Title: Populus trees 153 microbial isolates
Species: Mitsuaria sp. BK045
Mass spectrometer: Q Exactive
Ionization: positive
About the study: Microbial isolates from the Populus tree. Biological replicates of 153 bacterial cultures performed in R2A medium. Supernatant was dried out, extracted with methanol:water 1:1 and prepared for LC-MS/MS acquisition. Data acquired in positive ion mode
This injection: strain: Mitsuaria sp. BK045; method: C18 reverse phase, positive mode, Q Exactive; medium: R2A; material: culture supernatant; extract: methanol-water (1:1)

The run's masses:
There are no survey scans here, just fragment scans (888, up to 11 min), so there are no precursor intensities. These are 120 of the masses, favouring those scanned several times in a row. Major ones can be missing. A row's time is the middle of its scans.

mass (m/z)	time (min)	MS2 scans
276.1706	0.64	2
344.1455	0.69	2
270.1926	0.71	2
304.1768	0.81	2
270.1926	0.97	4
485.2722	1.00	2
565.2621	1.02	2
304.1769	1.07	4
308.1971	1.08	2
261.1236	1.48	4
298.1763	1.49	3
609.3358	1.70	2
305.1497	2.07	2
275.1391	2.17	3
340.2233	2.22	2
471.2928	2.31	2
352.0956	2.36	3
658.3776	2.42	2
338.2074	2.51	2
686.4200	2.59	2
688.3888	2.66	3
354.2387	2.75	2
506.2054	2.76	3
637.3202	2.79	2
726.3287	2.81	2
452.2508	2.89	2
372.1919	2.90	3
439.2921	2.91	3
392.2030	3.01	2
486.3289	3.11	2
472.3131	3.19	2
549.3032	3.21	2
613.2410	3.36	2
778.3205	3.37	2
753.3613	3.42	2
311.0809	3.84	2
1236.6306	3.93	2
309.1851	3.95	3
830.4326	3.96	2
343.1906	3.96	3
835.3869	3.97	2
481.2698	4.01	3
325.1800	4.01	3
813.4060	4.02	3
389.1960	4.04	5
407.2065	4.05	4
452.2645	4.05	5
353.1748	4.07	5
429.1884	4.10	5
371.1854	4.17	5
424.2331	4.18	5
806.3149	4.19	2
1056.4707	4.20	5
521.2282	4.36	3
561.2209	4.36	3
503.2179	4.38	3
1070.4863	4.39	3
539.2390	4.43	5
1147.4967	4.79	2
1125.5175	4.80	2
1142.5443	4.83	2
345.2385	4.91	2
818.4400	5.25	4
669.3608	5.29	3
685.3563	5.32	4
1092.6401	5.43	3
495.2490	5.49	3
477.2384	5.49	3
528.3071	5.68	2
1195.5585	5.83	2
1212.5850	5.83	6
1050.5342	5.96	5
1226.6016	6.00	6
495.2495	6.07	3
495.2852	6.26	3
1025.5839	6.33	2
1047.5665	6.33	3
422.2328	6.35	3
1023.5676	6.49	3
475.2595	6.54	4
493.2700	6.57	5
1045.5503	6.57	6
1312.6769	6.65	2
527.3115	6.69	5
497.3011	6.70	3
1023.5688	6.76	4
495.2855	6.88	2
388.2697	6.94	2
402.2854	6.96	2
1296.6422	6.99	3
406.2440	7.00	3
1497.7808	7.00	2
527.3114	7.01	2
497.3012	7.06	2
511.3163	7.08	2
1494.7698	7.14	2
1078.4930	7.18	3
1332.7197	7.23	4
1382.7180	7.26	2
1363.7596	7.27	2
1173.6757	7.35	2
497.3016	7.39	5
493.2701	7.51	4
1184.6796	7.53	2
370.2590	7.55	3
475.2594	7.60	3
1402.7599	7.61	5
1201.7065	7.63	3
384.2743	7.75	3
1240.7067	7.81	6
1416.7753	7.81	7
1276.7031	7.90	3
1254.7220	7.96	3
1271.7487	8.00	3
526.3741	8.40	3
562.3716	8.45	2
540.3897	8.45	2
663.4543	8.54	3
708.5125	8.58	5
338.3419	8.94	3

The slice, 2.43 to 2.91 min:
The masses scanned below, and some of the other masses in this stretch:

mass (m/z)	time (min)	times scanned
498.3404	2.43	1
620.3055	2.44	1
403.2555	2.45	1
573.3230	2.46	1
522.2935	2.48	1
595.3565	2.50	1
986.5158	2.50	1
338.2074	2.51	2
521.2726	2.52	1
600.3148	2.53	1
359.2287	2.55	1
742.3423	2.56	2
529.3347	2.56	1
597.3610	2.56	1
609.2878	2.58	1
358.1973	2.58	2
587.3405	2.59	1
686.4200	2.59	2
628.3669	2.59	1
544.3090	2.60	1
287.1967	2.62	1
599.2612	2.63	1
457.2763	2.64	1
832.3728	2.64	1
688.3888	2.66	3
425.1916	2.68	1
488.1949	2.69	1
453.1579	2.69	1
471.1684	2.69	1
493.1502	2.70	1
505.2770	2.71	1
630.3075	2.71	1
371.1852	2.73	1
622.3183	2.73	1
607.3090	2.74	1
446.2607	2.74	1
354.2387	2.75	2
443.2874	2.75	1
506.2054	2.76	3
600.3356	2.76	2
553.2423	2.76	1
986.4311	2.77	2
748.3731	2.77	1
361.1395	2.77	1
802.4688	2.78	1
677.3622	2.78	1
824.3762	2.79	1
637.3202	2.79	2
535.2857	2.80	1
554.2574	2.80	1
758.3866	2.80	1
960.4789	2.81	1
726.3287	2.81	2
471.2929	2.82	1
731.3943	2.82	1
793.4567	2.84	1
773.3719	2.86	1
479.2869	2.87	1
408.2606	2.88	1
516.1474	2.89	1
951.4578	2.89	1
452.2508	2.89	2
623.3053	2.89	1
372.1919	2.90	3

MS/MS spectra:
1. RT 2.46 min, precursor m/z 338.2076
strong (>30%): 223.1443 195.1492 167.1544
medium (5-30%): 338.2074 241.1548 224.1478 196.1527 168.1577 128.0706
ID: Likely formula C17H27N3O4 ([M+H]+, ion C17H28N3O4+). (p = 0.89). Class: Carboxylic acids and derivatives.
Peak formulas, by exact mass:
  128.0706 = C6H10NO2+
  167.1544 = C10H19N2+
  195.1492 = C11H19N2O+
  223.1443 = C12H19N2O2+
  241.1548 = C12H21N2O3+
  338.2074 = C17H28N3O4+ (precursor)

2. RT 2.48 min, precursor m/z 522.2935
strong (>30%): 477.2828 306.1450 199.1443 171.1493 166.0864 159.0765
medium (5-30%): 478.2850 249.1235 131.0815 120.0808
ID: Ion formula probably C25H40N5O7+. (p = 0.54).
Peak formulas, by exact mass:
  120.0808 = C8H10N+
  131.0815 = C5H11N2O2+
  159.0765 = C6H11N2O3+
  166.0864 = C9H12NO2+
  171.1493 = C9H19N2O+
  199.1443 = C10H19N2O2+
  249.1235 = C13H17N2O3+
  306.1450 = C15H20N3O4+

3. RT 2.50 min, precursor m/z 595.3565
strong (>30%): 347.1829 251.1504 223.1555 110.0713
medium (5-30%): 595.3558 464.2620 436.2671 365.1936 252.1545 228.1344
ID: Likely formula C27H46N8O7 ([M+H]+, ion C27H47N8O7+). (p = 0.99).
Peak formulas, by exact mass:
  110.0713 = C5H8N3+
  223.1555 = C11H19N4O+
  228.1344 = C10H18N3O3+
  251.1504 = C12H19N4O2+
  365.1936 = C16H25N6O4+
  436.2671 = C20H34N7O4+
  464.2620 = C21H34N7O5+
  595.3558 = C27H47N8O7+ (precursor)

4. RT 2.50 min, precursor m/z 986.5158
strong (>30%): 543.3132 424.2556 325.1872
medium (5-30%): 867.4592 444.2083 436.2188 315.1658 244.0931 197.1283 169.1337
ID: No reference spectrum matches. No formula scored well. Low-mass fragments fit 169.1337 C9H17N2O+.

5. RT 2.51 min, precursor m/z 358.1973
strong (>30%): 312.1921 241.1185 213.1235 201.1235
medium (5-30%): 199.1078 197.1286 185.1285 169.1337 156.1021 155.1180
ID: Likely formula C16H27N3O6 ([M+H]+, ion C16H28N3O6+). (p = 0.98). Class: Carboxylic acids and derivatives.
Peak formulas, by exact mass:
  155.1180 = C8H15N2O+
  156.1021 = C8H14NO2+
  169.1337 = C9H17N2O+
  185.1285 = C9H17N2O2+
  197.1286 = C10H17N2O2+
  199.1078 = C9H15N2O3+
  201.1235 = C9H17N2O3+
  213.1235 = C10H17N2O3+
  241.1185 = C11H17N2O4+
  312.1921 = C15H26N3O4+

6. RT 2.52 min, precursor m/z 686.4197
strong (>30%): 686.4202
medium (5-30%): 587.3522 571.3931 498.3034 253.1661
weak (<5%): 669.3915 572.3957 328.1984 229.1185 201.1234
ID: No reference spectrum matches. No formula scored well.

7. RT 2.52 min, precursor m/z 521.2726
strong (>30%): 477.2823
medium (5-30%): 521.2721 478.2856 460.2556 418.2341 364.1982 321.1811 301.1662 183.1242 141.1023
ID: Ion formula probably C24H37N6O7+. (p = 0.60).
Peak formulas, by exact mass:
  141.1023 = C7H13N2O+
  183.1242 = C8H15N4O+
  301.1662 = C16H21N4O2+
  321.1811 = C17H25N2O4+
  364.1982 = C17H26N5O4+
  418.2341 = C22H32N3O5+
  460.2556 = C23H34N5O5+
  477.2823 = C23H37N6O5+
  521.2721 = C24H37N6O7+ (precursor)

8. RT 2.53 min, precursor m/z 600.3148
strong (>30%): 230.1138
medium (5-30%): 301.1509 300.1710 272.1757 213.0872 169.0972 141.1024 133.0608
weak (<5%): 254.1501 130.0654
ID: Ion formula probably C27H43N7NaO7+. Another ion of the same compound would help confirm this. (p = 0.82).
Peak formulas, by exact mass:
  130.0654 = C9H8N+
  133.0608 = C4H9N2O3+
  141.1024 = C7H13N2O+
  169.0972 = C8H13N2O2+
  213.0872 = C9H13N2O4+
  230.1138 = C9H16N3O4+
  254.1501 = C12H20N3O3+
  272.1757 = C16H22N3O+
  300.1710 = C17H22N3O2+
  301.1509 = C12H21N4O5+

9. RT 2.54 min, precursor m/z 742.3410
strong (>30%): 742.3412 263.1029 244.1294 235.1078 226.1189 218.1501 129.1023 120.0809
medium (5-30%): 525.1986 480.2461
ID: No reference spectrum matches. Candidate ion formulas, none certain: C34H52N3O15+, score 0.13. Low-mass fragments fit 129.1023 C6H13N2O+, 120.0809 C8H10N+. Possible markers: 120.0809 (phenylalanine immonium).

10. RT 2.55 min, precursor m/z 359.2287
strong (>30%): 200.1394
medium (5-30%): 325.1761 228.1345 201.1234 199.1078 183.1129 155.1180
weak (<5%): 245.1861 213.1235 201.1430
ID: Tentatively Asn-Leu-Ile, CCC(C)C(NC(=O)C(CC(C)C)NC(=O)C(N)CC(N)=O)C(=O)O or a related isomer (C16H30N4O5, [M+H]+). (p = 0.51). Class: Polypeptides.
Peak formulas, by exact mass:
  155.1180 = C8H15N2O+
  183.1129 = C9H15N2O2+
  199.1078 = C9H15N2O3+
  200.1394 = C9H18N3O2+
  201.1234 = C9H17N2O3+
  213.1235 = C10H17N2O3+
  228.1345 = C10H18N3O3+
  245.1861 = C12H25N2O3+

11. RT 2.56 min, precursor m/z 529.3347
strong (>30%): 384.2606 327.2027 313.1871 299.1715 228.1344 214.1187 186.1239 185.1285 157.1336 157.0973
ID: Likely formula C24H44N6O7 ([M+H]+, ion C24H45N6O7+). (p = 0.91).
Peak formulas, by exact mass:
  157.0973 = C7H13N2O2+
  157.1336 = C8H17N2O+
  185.1285 = C9H17N2O2+
  186.1239 = C8H16N3O2+
  214.1187 = C9H16N3O3+
  228.1344 = C10H18N3O3+
  299.1715 = C13H23N4O4+
  313.1871 = C14H25N4O4+
  327.2027 = C15H27N4O4+
  384.2606 = C18H34N5O4+

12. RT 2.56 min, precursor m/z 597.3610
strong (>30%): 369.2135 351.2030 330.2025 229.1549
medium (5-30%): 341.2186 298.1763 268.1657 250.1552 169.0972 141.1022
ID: Likely formula C28H48N6O8 ([M+H]+, ion C28H49N6O8+). (p = 0.99). Class: Polypeptides.
Peak formulas, by exact mass:
  141.1022 = C7H13N2O+
  169.0972 = C8H13N2O2+
  229.1549 = C11H21N2O3+
  250.1552 = C13H20N3O2+
  268.1657 = C13H22N3O3+
  298.1763 = C14H24N3O4+
  330.2025 = C15H28N3O5+
  369.2135 = C17H29N4O5+

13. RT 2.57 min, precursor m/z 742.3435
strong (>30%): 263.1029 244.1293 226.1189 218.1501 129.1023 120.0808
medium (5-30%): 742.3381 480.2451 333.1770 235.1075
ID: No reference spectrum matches. No formula scored well. Low-mass fragments fit 129.1023 C6H13N2O+, 120.0808 C8H10N+. Possible markers: 120.0808 (phenylalanine immonium).

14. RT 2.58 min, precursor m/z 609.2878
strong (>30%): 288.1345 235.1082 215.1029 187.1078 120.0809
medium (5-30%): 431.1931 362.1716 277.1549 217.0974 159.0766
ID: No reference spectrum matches. Candidate ion formulas, none certain: C27H41N6O10+, score 0.18. Low-mass fragments fit 159.0766 C6H11N2O3+, 120.0809 C8H10N+. Possible markers: 120.0809 (phenylalanine immonium).

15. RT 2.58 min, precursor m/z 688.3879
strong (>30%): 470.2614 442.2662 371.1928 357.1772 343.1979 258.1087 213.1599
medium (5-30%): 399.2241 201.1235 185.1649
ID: Ion formula probably C30H54N7O11+. (p = 0.53).
Peak formulas, by exact mass:
  185.1649 = C10H21N2O+
  201.1235 = C9H17N2O3+
  213.1599 = C11H21N2O2+
  258.1087 = C10H16N3O5+

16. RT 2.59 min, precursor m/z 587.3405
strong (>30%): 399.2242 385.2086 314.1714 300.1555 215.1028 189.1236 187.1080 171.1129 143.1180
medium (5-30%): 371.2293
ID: Ion formula probably C26H47N6O9+. (p = 0.88).
Structure candidates for C26H46N6O9 [M+H]+, most likely first:
  CC(NC(=O)C(NC(=O)C(C)NC(=O)C(NC(=O)C(NC(=O)C(N)CCC(=O)O)C(C)C)C(C)C)C(C)C)C(=O)O: 5%
  CCC(C)C(NC(=O)CN)C(=O)NC(CCCCNC(=O)CCC(=O)O)C(=O)NC(C(=O)NC(C)C(=O)O)C(C)C (in silico): 5%
  CC(C)CC(NC(=O)CN)C(=O)NC(CCCCNC(=O)CCC(=O)O)C(=O)NC(C(=O)NC(C)C(=O)O)C(C)C (in silico): 5%
  none of these: 85%
Peak formulas, by exact mass:
  143.1180 = C7H15N2O+
  171.1129 = C8H15N2O2+
  187.1080 = C8H15N2O3+
  189.1236 = C8H17N2O3+
  215.1028 = C9H15N2O4+
  300.1555 = C13H22N3O5+
  314.1714 = C14H24N3O5+
  385.2086 = C17H29N4O6+
  399.2242 = C18H31N4O6+

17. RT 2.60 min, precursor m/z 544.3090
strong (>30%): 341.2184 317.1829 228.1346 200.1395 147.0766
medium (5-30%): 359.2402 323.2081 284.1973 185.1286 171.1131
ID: Likely formula C23H41N7O8 ([M+H]+, ion C23H42N7O8+). (p = 0.98).
Peak formulas, by exact mass:
  147.0766 = C5H11N2O3+
  171.1131 = C8H15N2O2+
  185.1286 = C9H17N2O2+
  200.1395 = C9H18N3O2+
  228.1346 = C10H18N3O3+
  284.1973 = C14H26N3O3+
  317.1829 = C13H25N4O5+
  323.2081 = C16H27N4O3+
  359.2402 = C15H31N6O4+

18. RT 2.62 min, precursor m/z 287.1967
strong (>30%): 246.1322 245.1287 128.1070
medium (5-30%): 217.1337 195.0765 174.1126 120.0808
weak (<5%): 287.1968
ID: Likely formula C14H26N2O4 ([M+H]+, ion C14H27N2O4+). Some main peaks are unassigned, so the spectrum may be mixed.

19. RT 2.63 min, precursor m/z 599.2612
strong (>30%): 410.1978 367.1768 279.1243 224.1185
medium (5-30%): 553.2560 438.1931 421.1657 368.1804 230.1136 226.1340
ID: Likely formula C32H34N6O6 ([M+H]+, ion C32H35N6O6+). (p = 0.82).
Peak formulas, by exact mass:
  224.1185 = C14H14N3+
  226.1340 = C14H16N3+
  230.1136 = C9H16N3O4+
  279.1243 = C16H15N4O+
  367.1768 = C20H23N4O3+
  553.2560 = C31H33N6O4+

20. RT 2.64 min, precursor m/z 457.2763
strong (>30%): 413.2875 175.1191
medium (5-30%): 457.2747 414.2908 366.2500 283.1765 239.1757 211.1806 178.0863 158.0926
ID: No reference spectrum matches. Candidate ion formulas, none certain: C20H37N6O6+, score 0.27. Neutral losses: CO2 to 413.2875. Low-mass fragments fit 158.0926 C6H12N3O2+.

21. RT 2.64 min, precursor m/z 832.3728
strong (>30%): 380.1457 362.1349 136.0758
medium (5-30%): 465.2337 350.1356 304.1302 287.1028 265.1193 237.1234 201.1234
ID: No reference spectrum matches. No formula scored well. Low-mass fragments fit 136.0758 C8H10NO+. Possible markers: 136.0758 (tyrosine immonium).

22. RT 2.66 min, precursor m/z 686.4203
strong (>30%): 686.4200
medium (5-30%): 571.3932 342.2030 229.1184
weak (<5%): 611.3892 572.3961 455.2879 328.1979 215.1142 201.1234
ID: Ion formula probably C30H56N9O9+. Another ion of the same compound would help confirm this. (p = 0.67).
Peak formulas, by exact mass:
  201.1234 = C9H17N2O3+
  215.1142 = C8H15N4O3+
  229.1184 = C10H17N2O4+
  455.2879 = C22H39N4O6+
  571.3932 = C26H51N8O6+
  611.3892 = C28H51N8O7+
  686.4200 = C30H56N9O9+ (precursor)

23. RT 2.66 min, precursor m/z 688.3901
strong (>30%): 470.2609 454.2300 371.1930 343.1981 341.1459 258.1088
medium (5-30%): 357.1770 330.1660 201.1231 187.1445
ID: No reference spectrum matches. No formula scored well.

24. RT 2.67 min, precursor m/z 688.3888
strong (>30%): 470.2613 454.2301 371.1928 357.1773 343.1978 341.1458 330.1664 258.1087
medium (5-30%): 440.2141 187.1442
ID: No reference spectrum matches. No formula scored well.

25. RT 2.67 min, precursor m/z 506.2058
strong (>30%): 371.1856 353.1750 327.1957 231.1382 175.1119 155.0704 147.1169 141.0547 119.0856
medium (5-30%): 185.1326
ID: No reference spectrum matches. No formula scored well. Low-mass fragments fit 155.0704 C8H11O3+, 147.1169 C11H15+, 141.0547 C7H9O3+, 119.0856 C9H11+.

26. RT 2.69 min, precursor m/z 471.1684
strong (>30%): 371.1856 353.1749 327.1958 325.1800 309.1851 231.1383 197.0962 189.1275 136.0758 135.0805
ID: Likely formula C22H30O9S ([M+H]+, ion C22H31O9S+). Another ion of the same compound would help confirm this. (p = 0.93).
Peak formulas, by exact mass:
  135.0805 = C9H11O+
  189.1275 = C13H17O+
  197.0962 = C14H13O+
  231.1383 = C15H19O2+
  309.1851 = C21H25O2+
  325.1800 = C21H25O3+
  327.1958 = C21H27O3+
  371.1856 = C22H27O5+

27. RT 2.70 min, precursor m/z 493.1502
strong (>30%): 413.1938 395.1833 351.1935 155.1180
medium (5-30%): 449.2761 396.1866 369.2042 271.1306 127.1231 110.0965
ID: Appears at about the same time as scan 26, and the two masses fit one molecule, C22H30O9S, as [M+H]+ there and [M+Na]+ here. So this ion is probably C22H30NaO9S+.
Peak formulas, by exact mass:
  271.1306 = C15H20NaO3+
  351.1935 = C21H28NaO3+
  369.2042 = C21H30NaO4+
  395.1833 = C22H28NaO5+
  413.1938 = C22H30NaO6+

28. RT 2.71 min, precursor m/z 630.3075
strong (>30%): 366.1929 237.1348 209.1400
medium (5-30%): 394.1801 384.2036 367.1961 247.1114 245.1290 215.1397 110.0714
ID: Likely formula C30H43N7O6S ([M+H]+, ion C30H44N7O6S+). (p = 0.98). Class: Polypeptides.
Structure candidates for C30H43N7O6S [M+H]+, most likely first:
  CSCCC(NC(=O)C1CCCN1C(=O)C(Cc1ccccc1)NC(=O)C(NC(=O)C(N)Cc1cnc[nH]1)C(C)C)C(=O)O (in silico): 17%
  none of these: 83%
Peak formulas, by exact mass:
  110.0714 = C5H8N3+
  209.1400 = C10H17N4O+
  215.1397 = C10H19N2O3+
  237.1348 = C11H17N4O2+
  245.1290 = C14H17N2O2+

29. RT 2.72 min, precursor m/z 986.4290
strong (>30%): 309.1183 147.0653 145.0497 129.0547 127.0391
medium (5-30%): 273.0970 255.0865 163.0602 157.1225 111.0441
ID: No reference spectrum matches. No formula scored well. Low-mass fragments fit 163.0602 C6H11O5+, 157.1225 C9H17O2+, 147.0653 C6H11O4+, 145.0497 C6H9O4+, 129.0547 C6H9O3+, 127.0391 C6H7O3+, 111.0441 C6H7O2+. Possible markers: 163.0602 (hexose oxonium).

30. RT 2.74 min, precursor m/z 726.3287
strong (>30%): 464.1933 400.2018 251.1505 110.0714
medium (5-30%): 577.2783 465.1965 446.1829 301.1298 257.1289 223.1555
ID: Likely formula C35H47N7O8S ([M+H]+, ion C35H48N7O8S+). (p = 0.99). Class: Polypeptides.
Peak formulas, by exact mass:
  110.0714 = C5H8N3+
  223.1555 = C11H19N4O+
  251.1505 = C12H19N4O2+

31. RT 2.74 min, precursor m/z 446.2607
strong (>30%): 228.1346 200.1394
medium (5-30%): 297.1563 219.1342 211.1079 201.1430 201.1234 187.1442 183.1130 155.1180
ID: Likely formula C19H35N5O7 ([M+H]+, ion C19H36N5O7+). (p = 0.98). Class: Polypeptides.
Peak formulas, by exact mass:
  155.1180 = C8H15N2O+
  183.1130 = C9H15N2O2+
  187.1442 = C9H19N2O2+
  200.1394 = C9H18N3O2+
  201.1234 = C9H17N2O3+
  211.1079 = C10H15N2O3+
  219.1342 = C9H19N2O4+
  228.1346 = C10H18N3O3+
  297.1563 = C13H21N4O4+

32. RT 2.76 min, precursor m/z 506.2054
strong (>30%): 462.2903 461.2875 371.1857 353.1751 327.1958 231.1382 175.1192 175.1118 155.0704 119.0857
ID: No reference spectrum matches. No formula scored well. Low-mass fragments fit 155.0704 C8H11O3+, 119.0857 C9H11+.

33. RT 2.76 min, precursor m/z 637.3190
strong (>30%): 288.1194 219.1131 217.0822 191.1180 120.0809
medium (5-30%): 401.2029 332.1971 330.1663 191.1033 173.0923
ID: Likely formula C29H44N6O10 ([M+H]+, ion C29H45N6O10+). (p = 0.97). Class: Polypeptides.
Peak formulas, by exact mass:
  120.0809 = C8H10N+
  173.0923 = C7H13N2O3+
  191.1180 = C11H15N2O+
  217.0822 = C8H13N2O5+
  219.1131 = C12H15N2O2+
  288.1194 = C11H18N3O6+
  330.1663 = C14H24N3O6+
  332.1971 = C18H26N3O3+
  401.2029 = C17H29N4O7+

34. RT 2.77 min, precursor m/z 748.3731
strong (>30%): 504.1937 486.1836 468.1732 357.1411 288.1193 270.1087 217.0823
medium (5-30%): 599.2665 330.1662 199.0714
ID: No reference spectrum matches. No formula scored well.

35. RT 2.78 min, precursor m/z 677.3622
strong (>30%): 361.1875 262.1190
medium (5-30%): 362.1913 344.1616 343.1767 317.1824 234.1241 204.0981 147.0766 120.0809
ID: Likely formula C31H48N8O9 ([M+H]+, ion C31H49N8O9+). (p = 0.81).
Structure candidates for C31H48N8O9 [M+H]+, most likely first:
  CCC(C)C(NC(=O)C(N)CC(N)=O)C(=O)NC(C(=O)NC(Cc1ccccc1)C(=O)NC(CC(N)=O)C(=O)NC(C)C(=O)O)C(C)C (in silico): 11%
  none of these: 89%
Peak formulas, by exact mass:
  120.0809 = C8H10N+
  147.0766 = C5H11N2O3+
  204.0981 = C7H14N3O4+
  234.1241 = C12H16N3O2+
  262.1190 = C13H16N3O3+

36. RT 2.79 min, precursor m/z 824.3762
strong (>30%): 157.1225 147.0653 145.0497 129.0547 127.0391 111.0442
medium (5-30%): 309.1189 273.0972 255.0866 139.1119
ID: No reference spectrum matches. No formula scored well. Low-mass fragments fit 157.1225 C9H17O2+, 147.0653 C6H11O4+, 145.0497 C6H9O4+, 139.1119 C9H15O+, 129.0547 C6H9O3+, 127.0391 C6H7O3+, 111.0442 C6H7O2+.

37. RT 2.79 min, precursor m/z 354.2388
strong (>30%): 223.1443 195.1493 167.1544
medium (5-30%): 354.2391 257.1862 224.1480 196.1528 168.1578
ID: Likely formula C18H31N3O4 ([M+H]+, ion C18H32N3O4+). (p = 0.92). Class: Carboxylic acids and derivatives.
Peak formulas, by exact mass:
  167.1544 = C10H19N2+
  195.1493 = C11H19N2O+
  223.1443 = C12H19N2O2+
  257.1862 = C13H25N2O3+
  354.2391 = C18H32N3O4+ (precursor)

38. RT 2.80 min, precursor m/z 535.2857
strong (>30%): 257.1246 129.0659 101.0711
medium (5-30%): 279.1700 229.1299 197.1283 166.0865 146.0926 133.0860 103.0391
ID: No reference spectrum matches. No formula scored well. Low-mass fragments fit 146.0926 C5H12N3O2+, 133.0860 C6H13O3+, 129.0659 C5H9N2O2+, 103.0391 C4H7O3+, 101.0711 C4H9N2O+. Possible markers: 133.0860 (polyethylene glycol unit).

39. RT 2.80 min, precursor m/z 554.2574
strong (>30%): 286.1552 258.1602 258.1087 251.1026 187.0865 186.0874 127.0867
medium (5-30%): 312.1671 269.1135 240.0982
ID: Ion formula probably C26H37N5NaO7+. Another ion of the same compound would help confirm this. (p = 0.55).
Peak formulas, by exact mass:
  127.0867 = C6H11N2O+
  186.0874 = C7H12N3O3+
  187.0865 = C11H11N2O+
  240.0982 = C10H14N3O4+
  251.1026 = C12H15N2O4+
  258.1087 = C10H16N3O5+
  258.1602 = C15H20N3O+
  269.1135 = C12H17N2O5+
  286.1552 = C16H20N3O2+
  312.1671 = C13H22N5O4+

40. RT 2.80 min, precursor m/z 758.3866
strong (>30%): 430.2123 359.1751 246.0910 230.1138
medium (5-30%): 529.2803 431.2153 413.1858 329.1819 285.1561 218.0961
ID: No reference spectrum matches. Candidate ion formulas, none certain: C39H56N3O12+, score 0.13.

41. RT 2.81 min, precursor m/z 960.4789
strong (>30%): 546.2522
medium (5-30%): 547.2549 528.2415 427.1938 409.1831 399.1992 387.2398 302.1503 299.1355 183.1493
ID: Ion formula probably C42H70N7O18+. Another ion of the same compound would help confirm this. (p = 0.55).
Peak formulas, by exact mass:
  183.1493 = C10H19N2O+
  299.1355 = C12H19N4O5+
  302.1503 = C16H20N3O3+
  387.2398 = C21H31N4O3+

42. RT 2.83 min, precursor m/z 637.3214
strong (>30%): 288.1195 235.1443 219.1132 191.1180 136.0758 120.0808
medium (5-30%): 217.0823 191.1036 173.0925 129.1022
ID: Likely formula C29H44N6O10 ([M+H]+, ion C29H45N6O10+). (p = 0.96). Class: Polypeptides.
Peak formulas, by exact mass:
  120.0808 = C8H10N+
  129.1022 = C6H13N2O+
  136.0758 = C8H10NO+
  173.0925 = C7H13N2O3+
  191.1180 = C11H15N2O+
  217.0823 = C8H13N2O5+
  219.1132 = C12H15N2O2+
  235.1443 = C13H19N2O2+
  288.1195 = C11H18N3O6+

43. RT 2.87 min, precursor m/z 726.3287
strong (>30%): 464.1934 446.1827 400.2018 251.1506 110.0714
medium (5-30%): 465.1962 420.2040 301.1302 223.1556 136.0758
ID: Likely formula C35H47N7O8S ([M+H]+, ion C35H48N7O8S+). (p = 0.99). Class: Polypeptides.
Peak formulas, by exact mass:
  110.0714 = C5H8N3+
  136.0758 = C8H10NO+
  223.1556 = C11H19N4O+
  251.1506 = C12H19N4O2+

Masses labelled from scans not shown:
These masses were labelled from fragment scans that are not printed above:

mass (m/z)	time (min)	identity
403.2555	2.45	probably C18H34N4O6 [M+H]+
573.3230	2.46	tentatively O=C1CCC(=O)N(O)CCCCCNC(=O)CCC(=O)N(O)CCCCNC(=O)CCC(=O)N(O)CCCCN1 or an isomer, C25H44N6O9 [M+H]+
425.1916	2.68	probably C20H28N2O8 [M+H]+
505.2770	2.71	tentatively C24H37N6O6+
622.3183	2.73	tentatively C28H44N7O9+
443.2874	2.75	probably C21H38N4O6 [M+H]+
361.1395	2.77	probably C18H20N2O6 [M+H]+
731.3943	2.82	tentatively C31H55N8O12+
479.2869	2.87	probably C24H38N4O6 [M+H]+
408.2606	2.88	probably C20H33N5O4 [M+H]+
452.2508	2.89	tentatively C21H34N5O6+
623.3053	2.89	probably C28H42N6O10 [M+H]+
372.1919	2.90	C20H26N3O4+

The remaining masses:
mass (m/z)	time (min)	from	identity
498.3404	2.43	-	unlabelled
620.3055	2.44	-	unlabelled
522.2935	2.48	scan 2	tentatively C25H40N5O7+
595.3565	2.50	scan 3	probably C27H46N8O7 [M+H]+
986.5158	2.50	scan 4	unlabelled
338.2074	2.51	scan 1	probably C17H27N3O4 [M+H]+
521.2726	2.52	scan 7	tentatively C24H37N6O7+
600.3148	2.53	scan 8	tentatively C27H43N7NaO7+
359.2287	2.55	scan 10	tentatively Asn-Leu-Ile or an isomer, C16H30N4O5 [M+H]+
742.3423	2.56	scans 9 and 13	unlabelled
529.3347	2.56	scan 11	probably C24H44N6O7 [M+H]+
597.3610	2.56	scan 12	probably C28H48N6O8 [M+H]+
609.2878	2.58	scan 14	unlabelled
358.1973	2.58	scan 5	probably C16H27N3O6 [M+H]+
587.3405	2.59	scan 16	tentatively C26H47N6O9+
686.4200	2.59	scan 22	tentatively C30H56N9O9+
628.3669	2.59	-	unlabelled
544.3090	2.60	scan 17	probably C23H41N7O8 [M+H]+
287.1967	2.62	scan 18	probably C14H26N2O4 [M+H]+ (the spectrum may be mixed)
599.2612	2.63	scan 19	probably C32H34N6O6 [M+H]+
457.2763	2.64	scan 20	unlabelled
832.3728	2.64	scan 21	unlabelled
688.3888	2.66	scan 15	tentatively C30H54N7O11+
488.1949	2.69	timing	probably [M+NH4]+ of the molecule that gives 471.1684 (C22H30O9S)
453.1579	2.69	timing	probably [M+H-H2O]+ of the molecule that gives 471.1684 (C22H30O9S)
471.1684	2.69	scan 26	probably C22H30O9S [M+H]+
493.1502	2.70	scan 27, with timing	probably [M+Na]+ of the molecule that gives 471.1684 (C22H30O9S)
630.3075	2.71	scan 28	probably C30H43N7O6S [M+H]+
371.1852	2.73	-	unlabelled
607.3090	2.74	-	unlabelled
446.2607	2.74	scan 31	probably C19H35N5O7 [M+H]+
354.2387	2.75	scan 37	probably C18H31N3O4 [M+H]+
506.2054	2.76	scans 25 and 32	unlabelled
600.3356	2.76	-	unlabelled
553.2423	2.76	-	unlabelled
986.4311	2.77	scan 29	unlabelled
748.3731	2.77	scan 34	unlabelled
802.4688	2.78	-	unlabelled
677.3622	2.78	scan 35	probably C31H48N8O9 [M+H]+
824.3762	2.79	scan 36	unlabelled
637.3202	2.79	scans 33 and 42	probably C29H44N6O10 [M+H]+
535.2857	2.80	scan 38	unlabelled
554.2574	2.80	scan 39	tentatively C26H37N5NaO7+
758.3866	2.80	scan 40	unlabelled
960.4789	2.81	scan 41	tentatively C42H70N7O18+
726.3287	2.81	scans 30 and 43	probably C35H47N7O8S [M+H]+
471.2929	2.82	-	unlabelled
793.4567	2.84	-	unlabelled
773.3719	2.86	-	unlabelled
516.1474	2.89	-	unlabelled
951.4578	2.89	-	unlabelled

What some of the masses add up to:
- At 2.69 min, 4 masses probably come from one molecule, C22H30O9S: 471.1684 [M+H]+, 493.1502 [M+Na]+, 488.1949 [M+NH4]+ and 453.1579 [M+H-H2O]+.